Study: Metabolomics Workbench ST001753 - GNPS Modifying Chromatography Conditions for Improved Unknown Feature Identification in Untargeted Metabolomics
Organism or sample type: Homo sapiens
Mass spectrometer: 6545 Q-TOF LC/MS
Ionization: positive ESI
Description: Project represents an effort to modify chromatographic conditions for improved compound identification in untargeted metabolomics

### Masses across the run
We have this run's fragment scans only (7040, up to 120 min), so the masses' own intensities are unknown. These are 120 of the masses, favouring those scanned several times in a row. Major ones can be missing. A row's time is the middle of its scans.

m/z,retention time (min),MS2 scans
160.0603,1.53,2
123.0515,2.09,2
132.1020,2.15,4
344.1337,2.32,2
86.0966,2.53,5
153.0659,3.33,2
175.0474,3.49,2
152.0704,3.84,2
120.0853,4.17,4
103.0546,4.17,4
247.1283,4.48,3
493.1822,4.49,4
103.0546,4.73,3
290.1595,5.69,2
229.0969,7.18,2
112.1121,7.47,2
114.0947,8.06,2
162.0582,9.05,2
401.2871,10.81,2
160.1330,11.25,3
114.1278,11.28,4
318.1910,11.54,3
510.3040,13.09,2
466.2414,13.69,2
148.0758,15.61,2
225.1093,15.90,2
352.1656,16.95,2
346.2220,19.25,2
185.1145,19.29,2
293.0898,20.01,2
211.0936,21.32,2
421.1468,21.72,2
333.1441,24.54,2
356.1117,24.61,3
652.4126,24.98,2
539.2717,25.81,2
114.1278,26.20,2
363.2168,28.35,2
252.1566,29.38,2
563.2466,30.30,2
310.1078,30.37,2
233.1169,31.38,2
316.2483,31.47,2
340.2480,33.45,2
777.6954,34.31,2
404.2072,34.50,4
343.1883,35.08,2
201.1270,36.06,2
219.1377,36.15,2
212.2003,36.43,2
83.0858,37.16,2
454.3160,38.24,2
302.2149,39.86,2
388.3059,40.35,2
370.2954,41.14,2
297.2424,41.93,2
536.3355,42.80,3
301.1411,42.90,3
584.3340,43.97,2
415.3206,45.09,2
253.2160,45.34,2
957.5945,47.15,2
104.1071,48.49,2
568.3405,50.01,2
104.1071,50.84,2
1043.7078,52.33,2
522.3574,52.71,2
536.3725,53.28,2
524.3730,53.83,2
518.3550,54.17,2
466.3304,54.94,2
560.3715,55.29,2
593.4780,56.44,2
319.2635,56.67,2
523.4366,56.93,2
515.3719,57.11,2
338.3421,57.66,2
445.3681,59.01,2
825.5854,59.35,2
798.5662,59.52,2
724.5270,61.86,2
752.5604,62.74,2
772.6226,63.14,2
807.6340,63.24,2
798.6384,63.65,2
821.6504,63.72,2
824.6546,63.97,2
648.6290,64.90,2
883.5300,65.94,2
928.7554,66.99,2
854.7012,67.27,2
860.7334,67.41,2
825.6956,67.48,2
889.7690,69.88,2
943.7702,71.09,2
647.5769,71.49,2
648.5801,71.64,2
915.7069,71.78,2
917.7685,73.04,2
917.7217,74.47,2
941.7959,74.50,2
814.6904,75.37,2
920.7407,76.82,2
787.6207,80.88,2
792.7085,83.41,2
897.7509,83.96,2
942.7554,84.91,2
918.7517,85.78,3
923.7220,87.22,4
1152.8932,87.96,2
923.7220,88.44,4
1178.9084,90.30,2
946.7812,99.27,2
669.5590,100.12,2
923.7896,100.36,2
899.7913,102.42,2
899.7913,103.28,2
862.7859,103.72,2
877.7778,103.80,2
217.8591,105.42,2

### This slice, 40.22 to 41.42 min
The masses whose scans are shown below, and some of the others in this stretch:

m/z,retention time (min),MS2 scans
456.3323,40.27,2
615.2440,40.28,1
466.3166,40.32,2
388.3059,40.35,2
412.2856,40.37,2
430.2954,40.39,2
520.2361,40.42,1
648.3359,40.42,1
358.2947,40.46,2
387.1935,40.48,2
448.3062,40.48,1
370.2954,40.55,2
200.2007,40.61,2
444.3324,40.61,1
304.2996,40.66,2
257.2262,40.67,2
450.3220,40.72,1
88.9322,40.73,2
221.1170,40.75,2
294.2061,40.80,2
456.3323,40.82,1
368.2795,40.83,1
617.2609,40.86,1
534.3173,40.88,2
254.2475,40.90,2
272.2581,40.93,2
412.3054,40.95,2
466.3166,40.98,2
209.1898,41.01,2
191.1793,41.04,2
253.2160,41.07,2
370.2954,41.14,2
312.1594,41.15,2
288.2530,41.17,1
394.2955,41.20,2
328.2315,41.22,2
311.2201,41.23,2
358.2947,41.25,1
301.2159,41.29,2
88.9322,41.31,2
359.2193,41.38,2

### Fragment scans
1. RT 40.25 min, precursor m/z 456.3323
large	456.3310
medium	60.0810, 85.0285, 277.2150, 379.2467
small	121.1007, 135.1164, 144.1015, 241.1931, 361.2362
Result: Lipid: CAR 18:2;O2 (C25H45NO6, [M+H]+). Only the carbons, unsaturation and extra oxygens of the chain are known.
Peaks:
- 60.0810: C3H10N+
- 85.0285: C4H5O2+
- 121.1007: C9H13+
- 135.1164: C10H15+
- 144.1015: C7H14NO2+
- 277.2150: C18H29O2+
- 361.2362: C22H33O4+
- 379.2467: C22H35O5+
- 456.3310: C25H46NO6+ precursor

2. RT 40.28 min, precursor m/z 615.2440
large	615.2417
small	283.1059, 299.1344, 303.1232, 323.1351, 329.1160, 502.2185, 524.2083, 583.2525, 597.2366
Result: Tentative formulas, best first: C30H36FN4O9+, score 0.50.

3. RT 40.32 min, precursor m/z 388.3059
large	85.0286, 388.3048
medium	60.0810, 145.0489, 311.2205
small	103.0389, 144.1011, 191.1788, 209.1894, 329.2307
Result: acylcarnitine; CAR 14:0;O; C21H41NO5; [M+H]+.
Peaks:
- 60.0810: C3H10N+
- 85.0286: C4H5O2+
- 103.0389: C4H7O3+
- 144.1011: C7H14NO2+
- 145.0489: C6H9O4+
- 311.2205: C18H31O4+
- 388.3048: C21H42NO5+ precursor

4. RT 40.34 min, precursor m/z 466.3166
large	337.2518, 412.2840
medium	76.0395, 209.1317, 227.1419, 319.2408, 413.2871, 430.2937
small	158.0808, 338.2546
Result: C26H43NO6, seen as [M+H]+. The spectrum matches glycocholic acid, CC(CCC(=O)NCC(=O)O)C1CCC2C3C(O)CC4CC(O)CCC4(C)C3CC(O)C12C (MSI level 2). (Steroids and steroid derivatives).
Peaks:
- 76.0395: C2H6NO2+
- 158.0808: C7H12NO3+ (*C(C)CCC(=O)NCC(=O)O)
- 209.1317: C16H17+
- 227.1419: C16H19O+
- 319.2408: C24H31+
- 337.2518: C24H33O+
- 412.2840: C26H38NO3+
- 430.2937: C26H40NO4+

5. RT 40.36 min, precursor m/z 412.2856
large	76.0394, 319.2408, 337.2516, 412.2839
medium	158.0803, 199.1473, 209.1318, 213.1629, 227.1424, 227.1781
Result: Ion formula C26H38NO3+; adduct and structure open. Likely class: Steroids and steroid derivatives. May be an in-source fragment.
Peaks:
- 76.0394: C2H6NO2+
- 158.0803: C7H12NO3+
- 199.1473: C15H19+
- 209.1318: C16H17+
- 213.1629: C16H21+
- 227.1424: C16H19O+
- 227.1781: C17H23+
- 319.2408: C24H31+
- 337.2516: C24H33O+
- 412.2839: C26H38NO3+ precursor

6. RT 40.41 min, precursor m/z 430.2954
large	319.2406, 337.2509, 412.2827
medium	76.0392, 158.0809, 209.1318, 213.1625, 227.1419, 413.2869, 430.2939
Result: Appears at about the same time as scan 4, and the two masses fit one molecule, C26H43NO6, as [M+H]+ there and [M+H-2H2O]+ here. glycocholic acid, C26H43NO6, [M+H-2H2O]+, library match (level 2). SMILES CC(CCC(=O)NCC(=O)O)C1CCC2C3C(O)CC4CC(O)CCC4(C)C3CC(O)C12C Stereochemistry is not determined. Belongs to Steroids and steroid derivatives.
Peaks:
- 76.0392: C2H6NO2+
- 158.0809: C7H12NO3+ (*C(C)CCC(=O)NCC(=O)O)
- 209.1318: C16H17+
- 213.1625: C16H21+
- 227.1419: C16H19O+
- 319.2406: C24H31+
- 337.2509: C24H33O+
- 412.2827: C26H38NO3+
- 430.2939: C26H40NO4+ precursor

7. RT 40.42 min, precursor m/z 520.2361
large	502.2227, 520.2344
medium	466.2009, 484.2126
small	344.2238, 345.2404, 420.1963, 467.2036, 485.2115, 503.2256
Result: Losses from the precursor: 2 H2O to 484.2126. Tentative formulas, best first: C27H38NO7S+, score 0.83. The first would be C27H37NO7S as [M+H]+. Assuming C27H38NO7S+: assigned ions: 502.2227 C27H36NO6S+, 484.2126 C27H34NO5S+, 345.2404 C22H33O3+.

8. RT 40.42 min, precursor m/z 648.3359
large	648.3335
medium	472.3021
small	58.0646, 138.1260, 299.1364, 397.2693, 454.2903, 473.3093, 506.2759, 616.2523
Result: Ion C32H51NNaO11+, likely [M+Na]+ of C32H51NO11; structure open. Likely class: Steroids and steroid derivatives.
Peaks:
- 58.0646: C3H8N+
- 397.2693: C24H38NaO3+
- 454.2903: C26H41NNaO4+
- 472.3021: C26H43NNaO5+
- 648.3335: C32H51NNaO11+ precursor
Structure candidates for C32H51NO11 [M+Na]+, most likely first:
- Glycochenodeoxycholic acid 3-glucuronide, CC(CCC(=O)NCC(=O)O)C1CCC2C3C(O)CC4CC(OC5OC(C(=O)O)C(O)C(O)C5O)CCC4(C)C3CCC12C: 25%
- CC(CCC(=O)NCC(=O)O)C1CCC2C3CCC4CC(OC5OC(C(=O)O)C(O)C(O)C5O)CCC4(C)C3CC(O)C12C (in silico): 6%
- other: 69%

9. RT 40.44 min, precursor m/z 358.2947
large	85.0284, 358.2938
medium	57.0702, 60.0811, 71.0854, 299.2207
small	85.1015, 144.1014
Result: Level 3: CAR 13:0 | C20H39NO4 | [M+H]+.
Peaks:
- 57.0702: C4H9+
- 60.0811: C3H10N+
- 71.0854: C5H11+
- 85.0284: C4H5O2+
- 85.1015: C6H13+
- 299.2207: C17H31O4+
- 358.2938: C20H40NO4+ precursor

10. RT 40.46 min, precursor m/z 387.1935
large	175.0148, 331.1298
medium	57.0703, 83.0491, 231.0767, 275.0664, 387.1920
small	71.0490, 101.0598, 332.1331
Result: Tentative composition C21H27N2O5+.
Peaks:
- 57.0703: C4H9+
- 71.0490: C4H7O+
- 83.0491: C5H7O+
- 101.0598: C5H9O2+
- 231.0767: C12H11N2O3+
- 275.0664: C13H11N2O5+
- 331.1298: C17H19N2O5+
- 387.1920: C21H27N2O5+ precursor

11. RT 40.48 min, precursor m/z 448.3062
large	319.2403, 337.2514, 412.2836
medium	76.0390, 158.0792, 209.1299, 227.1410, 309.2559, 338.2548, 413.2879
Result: [M+H-H2O]+ of C26H43NO6: glycocholic acid, CC(CCC(=O)NCC(=O)O)C1CCC2C3C(O)CC4CC(O)CCC4(C)C3CC(O)C12C, or an isomer much like it. Likely class: Steroids and steroid derivatives.
Peaks:
- 76.0390: C2H6NO2+
- 309.2559: C23H33+
- 319.2403: C24H31+
- 337.2514: C24H33O+
- 412.2836: C26H38NO3+
Structure candidates for C26H43NO6 [M+H-H2O]+, most likely first:
- glycocholic acid, CC(CCC(=O)NCC(=O)O)C1CCC2C3C(O)CC4CC(O)CCC4(C)C3CC(O)C12C: 12%
- CC(CCC(=O)NCC(=O)O)C1CCC2C3(O)CCC4CC(O)CCC4(C)C3CC(O)C12C: 4%
- other: 84%

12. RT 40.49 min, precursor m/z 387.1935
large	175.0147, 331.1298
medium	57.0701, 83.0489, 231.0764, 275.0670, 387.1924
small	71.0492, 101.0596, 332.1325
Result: Tentative composition C21H27N2O5+.

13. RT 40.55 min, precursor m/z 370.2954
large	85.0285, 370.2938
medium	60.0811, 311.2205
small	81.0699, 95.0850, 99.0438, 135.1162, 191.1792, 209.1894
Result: Fragments are those of a acylcarnitine. Mass fits CAR 14:1, C21H39NO4, as [M+H]+. Double-bond position and branching are not determined.
Peaks:
- 60.0811: C3H10N+
- 85.0285: C4H5O2+
- 209.1894: C14H25O+
- 311.2205: C18H31O4+
- 370.2938: C21H40NO4+ precursor

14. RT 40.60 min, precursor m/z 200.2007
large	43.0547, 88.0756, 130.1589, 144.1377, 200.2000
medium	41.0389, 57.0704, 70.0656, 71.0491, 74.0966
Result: Ion C12H26NO+, likely [M+H]+ of C12H25NO; structure open.
Peaks:
- 41.0389: C3H5+
- 43.0547: C3H7+
- 57.0704: C4H9+
- 70.0656: C4H8N+
- 71.0491: C4H7O+
- 74.0966: C4H12N+
- 88.0756: C4H10NO+
- 130.1589: C8H20N+
- 144.1377: C8H18NO+
- 200.2000: C12H26NO+ precursor
Structure candidates for C12H25NO [M+H]+, most likely first:
- N,N-dibutylbutanamide, CCCCN(CCCC)C(=O)CCC: 47%
- other: 53%

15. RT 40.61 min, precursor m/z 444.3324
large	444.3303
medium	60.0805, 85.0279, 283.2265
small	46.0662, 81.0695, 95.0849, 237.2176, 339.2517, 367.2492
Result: CAR 17:1;O2, C24H45NO6, [M+H]+; acylcarnitine by its class-specific fragments.
Peaks:
- 60.0805: C3H10N+
- 81.0695: C6H9+
- 85.0279: C4H5O2+
- 95.0849: C7H11+
- 283.2265: C17H31O3+
- 339.2517: C20H35O4+
- 444.3303: C24H46NO6+ precursor

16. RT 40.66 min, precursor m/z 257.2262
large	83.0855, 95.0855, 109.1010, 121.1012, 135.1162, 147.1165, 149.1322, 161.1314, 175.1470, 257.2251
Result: Ion formula C19H29+; adduct and structure open. Likely class: Steroids and steroid derivatives.
Peaks:
- 83.0855: C6H11+
- 95.0855: C7H11+
- 109.1010: C8H13+
- 121.1012: C9H13+
- 135.1162: C10H15+
- 147.1165: C11H15+
- 149.1322: C11H17+
- 161.1314: C12H17+
- 175.1470: C13H19+
- 257.2251: C19H29+ precursor
Structure candidates, most likely first:
- Androstane-3,17-diol, CC12CCC3C(CCC4CC(O)CCC43C)C1CCC2O as [M+H-2H2O]+: 17%
- CC12CCCC1C1CC=C3CC(O)CCC3(C)C1CC2 as [M+H-H2O]+: 9%
- CC12CCCC=C1CCC1C2CCC2(C)C(O)CCC12 as [M+H-H2O]+: 9%
- other: 65%

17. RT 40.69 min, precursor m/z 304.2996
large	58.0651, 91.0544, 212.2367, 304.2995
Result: [M]+ of C21H38N: Benzododecinium, CCCCCCCCCCCC[N+](C)(C)Cc1ccccc1, or an isomer much like it. Likely class: Benzene and substituted derivatives.
Peaks:
- 58.0651: C3H8N+
- 91.0544: C7H7+
- 212.2367: C14H30N+
- 304.2995: C21H38N+ precursor

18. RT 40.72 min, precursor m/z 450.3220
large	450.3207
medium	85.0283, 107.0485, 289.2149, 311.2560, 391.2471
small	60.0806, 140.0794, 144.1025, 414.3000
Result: Lipid: CAR 19:4;O (C26H43NO5, [M+H]+).
Peaks:
- 60.0806: C3H10N+
- 85.0283: C4H5O2+
- 107.0485: C7H7O+
- 144.1025: C7H14NO2+
- 289.2149: C19H29O2+
- 311.2560: C19H35O3+
- 391.2471: C23H35O5+
- 414.3000: C26H40NO3+
- 450.3207: C26H44NO5+ precursor

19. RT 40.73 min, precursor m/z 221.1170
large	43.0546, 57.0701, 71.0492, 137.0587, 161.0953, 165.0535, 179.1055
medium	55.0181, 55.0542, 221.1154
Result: Ion formula C13H17O3+; adduct and structure open.
Peaks:
- 43.0546: C3H7+
- 55.0181: C3H3O+
- 55.0542: C4H7+
- 57.0701: C4H9+
- 71.0492: C4H7O+
- 137.0587: C8H9O2+
- 161.0953: C11H13O+
- 165.0535: C9H9O3+
- 179.1055: C11H15O2+
- 221.1154: C13H17O3+ precursor

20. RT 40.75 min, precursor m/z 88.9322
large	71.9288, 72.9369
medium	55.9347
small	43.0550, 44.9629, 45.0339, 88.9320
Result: Reads as inorganic or metal-containing ion.

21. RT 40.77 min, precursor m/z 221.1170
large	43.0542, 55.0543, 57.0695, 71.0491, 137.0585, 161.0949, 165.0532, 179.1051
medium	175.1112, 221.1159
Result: Ion formula C13H17O3+; adduct and structure open.
Peaks:
- 43.0542: C3H7+
- 55.0543: C4H7+
- 57.0695: C4H9+
- 71.0491: C4H7O+
- 137.0585: C8H9O2+
- 161.0949: C11H13O+
- 175.1112: C12H15O+
- 221.1159: C13H17O3+ precursor

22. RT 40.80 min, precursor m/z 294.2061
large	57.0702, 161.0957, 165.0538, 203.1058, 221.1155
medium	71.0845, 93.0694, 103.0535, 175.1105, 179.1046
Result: Ion formula C17H28NO3+; adduct and structure open.
Peaks:
- 57.0702: C4H9+
- 71.0845: C5H11+
- 93.0694: C7H9+
- 103.0535: C8H7+
- 161.0957: C11H13O+
- 165.0538: C9H9O3+
- 175.1105: C12H15O+

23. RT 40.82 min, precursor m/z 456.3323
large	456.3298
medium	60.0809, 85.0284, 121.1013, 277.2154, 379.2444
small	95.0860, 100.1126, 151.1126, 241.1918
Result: Fragments are those of a acylcarnitine. Mass fits CAR 18:2;O2, C25H45NO6, as [M+H]+.
Peaks:
- 60.0809: C3H10N+
- 85.0284: C4H5O2+
- 95.0860: C7H11+
- 100.1126: C6H14N+
- 121.1013: C9H13+
- 277.2154: C18H29O2+
- 456.3298: C25H46NO6+ precursor

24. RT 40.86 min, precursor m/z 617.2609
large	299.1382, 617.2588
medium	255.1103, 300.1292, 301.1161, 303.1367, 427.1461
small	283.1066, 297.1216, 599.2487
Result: Ion C33H37N4O8+, likely [M+H]+ of C33H36N4O8; structure open. Likely class: Tetrapyrroles and derivatives.
Peaks:
- 297.1216: C17H17N2O3+
- 299.1382: C17H19N2O3+
- 301.1161: C13H19NO7+•
- 303.1367: C21H19O2+
- 599.2487: C33H35N4O7+
- 617.2588: C33H37N4O8+ precursor
Structure candidates for C33H36N4O8 [M+H]+, most likely first:
- C=CC1=C(C)C(=Cc2[nH]c(Cc3[nH]c(C=C4NC(=O)C(C)C4=CC(=O)O)c(C)c3CCC(=O)O)c(CCC(=O)O)c2C)NC1=O (in silico): 6%
- CC(=O)c1c(O)[nH]c(C=C2N=C(CC3=NC(=Cc4[nH]c(O)c(C(C)=O)c4C)C(C)=C3CCC(=O)O)C(CCC(=O)O)=C2C)c1C: 5%
- C=CC1=C(C)C(=O)NC1=Cc1[nH]c(Cc2[nH]c(C=C3NC(=O)C(CC(=O)O)=C3C)c(C)c2CCC(=O)O)c(CCC(=O)O)c1C (in silico): 3%
- other: 86%

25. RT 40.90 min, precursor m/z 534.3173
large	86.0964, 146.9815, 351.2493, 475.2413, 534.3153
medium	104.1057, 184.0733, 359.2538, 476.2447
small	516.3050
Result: Tentatively the lipid LPC 16:0;O (C24H50NO8P, [M+Na]+).
Peaks:
- 86.0964: C5H12N+
- 146.9815: C2H5NaO4P+
- 351.2493: C19H36NaO4+
- 475.2413: C21H41NaO8P+
- 516.3050: C24H48NNaO7P+
- 534.3153: C24H50NNaO8P+ precursor

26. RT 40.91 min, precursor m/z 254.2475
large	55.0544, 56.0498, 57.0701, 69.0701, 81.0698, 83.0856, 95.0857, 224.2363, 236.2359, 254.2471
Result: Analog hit: SPB 18:1;O2 | [M+H-H2O]+ | delta -28.0313 | -C2H4. That gives C16H32NO+. The scaffold is a hypothesis.
Peaks:
- 55.0544: C4H7+
- 56.0498: C3H6N+
- 57.0701: C4H9+
- 69.0701: C5H9+
- 81.0698: C6H9+
- 83.0856: C6H11+
- 95.0857: C7H11+
- 224.2363: C15H30N+
- 236.2359: C16H30N+
- 254.2471: C16H32NO+ precursor

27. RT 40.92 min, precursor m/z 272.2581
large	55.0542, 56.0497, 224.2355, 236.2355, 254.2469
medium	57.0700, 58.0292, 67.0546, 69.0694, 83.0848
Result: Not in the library, but it fragments like SPB 17:1;O2 offset by -14.0157 = -CH2. That gives C16H33NO2 ([M+H]+). Likely change: one CH2 fewer (demethylated form or lower homolog). The formula is firmer than the structure.
Peaks:
- 55.0542: C4H7+
- 56.0497: C3H6N+
- 57.0700: C4H9+
- 58.0292: C2H4NO+
- 67.0546: C5H7+
- 69.0694: C5H9+
- 83.0848: C6H11+
- 254.2469: C16H32NO+

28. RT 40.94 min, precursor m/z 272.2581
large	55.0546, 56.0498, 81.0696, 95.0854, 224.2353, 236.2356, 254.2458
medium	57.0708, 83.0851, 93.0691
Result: Ion C16H34NO2+, likely [M+H]+ of C16H33NO2; structure open.
Peaks:
- 55.0546: C4H7+
- 56.0498: C3H6N+
- 81.0696: C6H9+
- 83.0851: C6H11+
- 93.0691: C7H9+
- 95.0854: C7H11+

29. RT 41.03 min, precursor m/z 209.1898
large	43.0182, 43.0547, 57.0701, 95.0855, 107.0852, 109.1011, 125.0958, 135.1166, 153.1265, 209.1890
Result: Ion formula C14H25O+; adduct and structure open.
Peaks:
- 43.0182: C2H3O+
- 43.0547: C3H7+
- 57.0701: C4H9+
- 95.0855: C7H11+
- 107.0852: C8H11+
- 109.1011: C8H13+
- 125.0958: C8H13O+
- 135.1166: C10H15+
- 153.1265: C10H17O+
- 209.1890: C14H25O+ precursor

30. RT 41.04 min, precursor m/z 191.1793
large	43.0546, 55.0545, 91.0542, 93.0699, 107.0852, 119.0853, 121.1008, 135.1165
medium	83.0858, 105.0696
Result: Ion formula C14H23+; adduct and structure open.
Peaks:
- 43.0546: C3H7+
- 55.0545: C4H7+
- 83.0858: C6H11+
- 91.0542: C7H7+
- 93.0699: C7H9+
- 105.0696: C8H9+
- 107.0852: C8H11+
- 119.0853: C9H11+
- 121.1008: C9H13+
- 135.1165: C10H15+

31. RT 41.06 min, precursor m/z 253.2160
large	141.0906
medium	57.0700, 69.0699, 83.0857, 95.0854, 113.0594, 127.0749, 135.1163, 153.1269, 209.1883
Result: Ion C16H29O2+, likely [M+H]+ of C16H28O2; structure open.
Peaks:
- 57.0700: C4H9+
- 69.0699: C5H9+
- 83.0857: C6H11+
- 95.0854: C7H11+
- 113.0594: C6H9O2+
- 127.0749: C7H11O2+
- 135.1163: C10H15+
- 141.0906: C8H13O2+
- 153.1269: C10H17O+

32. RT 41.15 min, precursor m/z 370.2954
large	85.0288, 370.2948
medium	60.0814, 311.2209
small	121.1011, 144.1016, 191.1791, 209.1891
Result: Ion C21H40NO4+, likely [M]+ of C21H40NO4; structure open. Likely class: Fatty Acyls.
Peaks:
- 60.0814: C3H10N+
- 85.0288: C4H5O2+
- 191.1791: C14H23+
- 311.2209: C18H31O4+
- 370.2948: C21H40NO4+ precursor

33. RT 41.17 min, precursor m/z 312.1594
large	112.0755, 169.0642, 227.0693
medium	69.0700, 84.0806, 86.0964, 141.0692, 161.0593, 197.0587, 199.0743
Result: [M+H]+ of C19H21NO3; a weak lead is Piperettine, O=C(C=CC=CC=Cc1ccc2c(c1)OCO2)N1CCCCC1 or something close to it. Likely class: Benzodioxoles.
Peaks:
- 69.0700: C5H9+
- 84.0806: C5H10N+
- 86.0964: C5H12N+
- 112.0755: C6H10NO+
- 141.0692: C11H9+
- 161.0593: C10H9O2+
- 169.0642: C12H9O+
- 197.0587: C13H9O2+
- 199.0743: C13H11O2+
- 227.0693: C14H11O3+
Structure candidates for C19H21NO3 [M+H]+, most likely first:
- Piperettine, O=C(C=CC=CC=Cc1ccc2c(c1)OCO2)N1CCCCC1: 42%
- other: 58%

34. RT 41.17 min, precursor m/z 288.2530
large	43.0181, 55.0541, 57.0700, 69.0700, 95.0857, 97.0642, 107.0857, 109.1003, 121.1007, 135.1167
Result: Ion C16H34NO3+, likely [M+NH4]+ of C16H30O3; structure open.
Peaks:
- 43.0181: C2H3O+
- 55.0541: C4H7+
- 57.0700: C4H9+
- 69.0700: C5H9+
- 95.0857: C7H11+
- 97.0642: C6H9O+
- 107.0857: C8H11+
- 109.1003: C8H13+
- 121.1007: C9H13+
- 135.1167: C10H15+
Structure candidates for C16H30O3 [M+NH4]+, most likely first:
- 7-(2-hydroxyethoxy)-2,4,7,9-tetramethyldec-5-yn-4-ol, CC(C)CC(C)(O)C#CC(C)(CC(C)C)OCCO: 18%
- other: 82%

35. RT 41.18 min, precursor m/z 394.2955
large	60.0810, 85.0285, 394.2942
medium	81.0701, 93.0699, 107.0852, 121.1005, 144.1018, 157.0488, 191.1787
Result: CAR 16:3, C23H39NO4, [M+H]+; acylcarnitine by its class-specific fragments.
Peaks:
- 60.0810: C3H10N+
- 81.0701: C6H9+
- 85.0285: C4H5O2+
- 93.0699: C7H9+
- 107.0852: C8H11+
- 121.1005: C9H13+
- 144.1018: C7H14NO2+
- 157.0488: C7H9O4+
- 191.1787: C14H23+
- 394.2942: C23H40NO4+ precursor

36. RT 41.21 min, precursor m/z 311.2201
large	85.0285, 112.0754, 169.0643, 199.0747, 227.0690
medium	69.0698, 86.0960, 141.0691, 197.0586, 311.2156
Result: By mass alone: 86.0960 C5H12N+, 85.0285 C4H5O2+, 69.0698 C5H9+.

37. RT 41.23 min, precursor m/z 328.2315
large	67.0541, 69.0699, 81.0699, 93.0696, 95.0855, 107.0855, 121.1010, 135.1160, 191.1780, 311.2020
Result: Ion formula C18H34NO2S+; adduct and structure open.
Peaks:
- 67.0541: C5H7+
- 69.0699: C5H9+
- 81.0699: C6H9+
- 93.0696: C7H9+
- 95.0855: C7H11+
- 107.0855: C8H11+
- 121.1010: C9H13+
- 135.1160: C10H15+
- 191.1780: C14H23+
- 311.2020: C18H31O2S+

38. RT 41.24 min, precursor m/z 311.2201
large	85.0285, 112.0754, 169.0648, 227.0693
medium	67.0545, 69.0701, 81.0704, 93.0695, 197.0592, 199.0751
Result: By mass alone: 93.0695 C7H9+, 85.0285 C4H5O2+, 81.0704 C6H9+, 69.0701 C5H9+, 67.0545 C5H7+.

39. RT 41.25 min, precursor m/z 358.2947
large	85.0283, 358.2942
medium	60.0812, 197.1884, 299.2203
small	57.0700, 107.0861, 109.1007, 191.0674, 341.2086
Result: acylcarnitine; CAR 13:0; C20H39NO4; [M+H]+. Branching and the place of the chain on the backbone are not determined.
Peaks:
- 60.0812: C3H10N+
- 85.0283: C4H5O2+
- 299.2203: C17H31O4+
- 358.2942: C20H40NO4+ precursor

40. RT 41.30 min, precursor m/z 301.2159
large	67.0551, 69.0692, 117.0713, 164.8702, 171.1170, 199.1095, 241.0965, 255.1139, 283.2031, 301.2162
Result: Ion formula C20H29O2+; adduct and structure open.

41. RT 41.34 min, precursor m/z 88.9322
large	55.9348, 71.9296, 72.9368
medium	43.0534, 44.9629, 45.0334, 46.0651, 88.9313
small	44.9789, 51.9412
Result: Reads as inorganic or metal-containing ion.

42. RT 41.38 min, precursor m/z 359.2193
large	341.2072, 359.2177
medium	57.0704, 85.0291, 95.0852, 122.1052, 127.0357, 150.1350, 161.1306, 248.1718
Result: Ion formula C20H32NaO4+; adduct and structure open.
Peaks:
- 57.0704: C4H9+
- 85.0291: C4H5O2+
- 95.0852: C7H11+
- 127.0357: C4H8NaO3+
- 341.2072: C20H30NaO3+
- 359.2177: C20H32NaO4+ precursor
Structure candidates for C20H32O4 [M+Na]+, most likely first:
- Prostaglandin A1, CCCCCC(O)C=CC1C=CC(=O)C1CCCCCCC(=O)O: 28%
- PGB1, CCCCCC(O)C=CC1=C(CCCCCCC(=O)O)C(=O)CC1: 12%
- other: 60%

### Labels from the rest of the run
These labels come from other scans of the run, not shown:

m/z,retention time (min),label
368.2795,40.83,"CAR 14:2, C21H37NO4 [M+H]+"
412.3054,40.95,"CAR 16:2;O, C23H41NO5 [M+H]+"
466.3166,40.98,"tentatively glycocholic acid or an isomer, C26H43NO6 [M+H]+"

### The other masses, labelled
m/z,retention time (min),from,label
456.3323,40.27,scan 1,"CAR 18:2;O2, C25H45NO6 [M+H]+"
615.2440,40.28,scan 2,unassigned
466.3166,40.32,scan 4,"putatively glycocholic acid, C26H43NO6 [M+H]+"
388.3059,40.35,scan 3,"CAR 14:0;O, C21H41NO5 [M+H]+"
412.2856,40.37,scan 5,C26H38NO3+
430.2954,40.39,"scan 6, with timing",probably [M+H-2H2O]+ of the molecule that gives 466.3166 (putatively glycocholic acid)
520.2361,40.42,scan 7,unassigned
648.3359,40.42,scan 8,probably C32H51NO11 [M+Na]+
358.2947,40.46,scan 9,"CAR 13:0, C20H39NO4 [M+H]+"
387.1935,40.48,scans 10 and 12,tentatively C21H27N2O5+
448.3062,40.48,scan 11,"glycocholic acid or an isomer, C26H43NO6 [M+H-H2O]+"
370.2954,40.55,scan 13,"CAR 14:1, C21H39NO4 [M+H]+"
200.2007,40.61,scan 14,probably C12H25NO [M+H]+
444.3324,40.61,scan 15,"CAR 17:1;O2, C24H45NO6 [M+H]+"
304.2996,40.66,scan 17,"Benzododecinium or an isomer, C21H38N [M]+, usually a lab contaminant"
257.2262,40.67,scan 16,C19H29+
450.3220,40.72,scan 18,"CAR 19:4;O, C26H43NO5 [M+H]+"
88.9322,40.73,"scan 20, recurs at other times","probably an inorganic or metal-containing ion (perhaps background, or a peak's tail)"
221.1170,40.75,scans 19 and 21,C13H17O3+
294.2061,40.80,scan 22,C17H28NO3+
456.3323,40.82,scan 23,"CAR 18:2;O2, C25H45NO6 [M+H]+"
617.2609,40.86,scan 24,probably C33H36N4O8 [M+H]+
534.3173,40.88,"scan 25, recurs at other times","tentatively LPC 16:0;O, C24H50NO8P [M+Na]+ (perhaps background, or a peak's tail)"
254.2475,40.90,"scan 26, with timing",probably [M+H-H2O]+ of the molecule that gives 272.2581 (C16H33NO2)
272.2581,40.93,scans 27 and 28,probably C16H33NO2 [M+H]+
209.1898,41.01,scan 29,C14H25O+
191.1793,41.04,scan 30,C14H23+
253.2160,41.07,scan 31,probably C16H28O2 [M+H]+
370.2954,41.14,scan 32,probably C21H40NO4 [M]+
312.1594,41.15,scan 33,"tentatively Piperettine or an isomer, C19H21NO3 [M+H]+"
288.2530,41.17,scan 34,probably C16H30O3 [M+NH4]+
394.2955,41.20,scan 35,"CAR 16:3, C23H39NO4 [M+H]+"
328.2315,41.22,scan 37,C18H34NO2S+
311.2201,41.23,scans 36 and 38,unassigned
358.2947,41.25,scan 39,"CAR 13:0, C20H39NO4 [M+H]+"
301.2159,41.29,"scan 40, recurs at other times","probably C20H29O2+ (perhaps background, or a peak's tail)"
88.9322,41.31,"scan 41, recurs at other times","probably an inorganic or metal-containing ion (perhaps background, or a peak's tail)"
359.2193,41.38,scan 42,C20H32NaO4+

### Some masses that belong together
- At 40.32 min, 2 masses probably come from one molecule, putatively glycocholic acid (C26H43NO6): 466.3166 [M+H]+ and 430.2954 [M+H-2H2O]+.
- At 40.93 min, 2 masses probably come from one molecule, C16H33NO2: 272.2581 [M+H]+ and 254.2475 [M+H-H2O]+.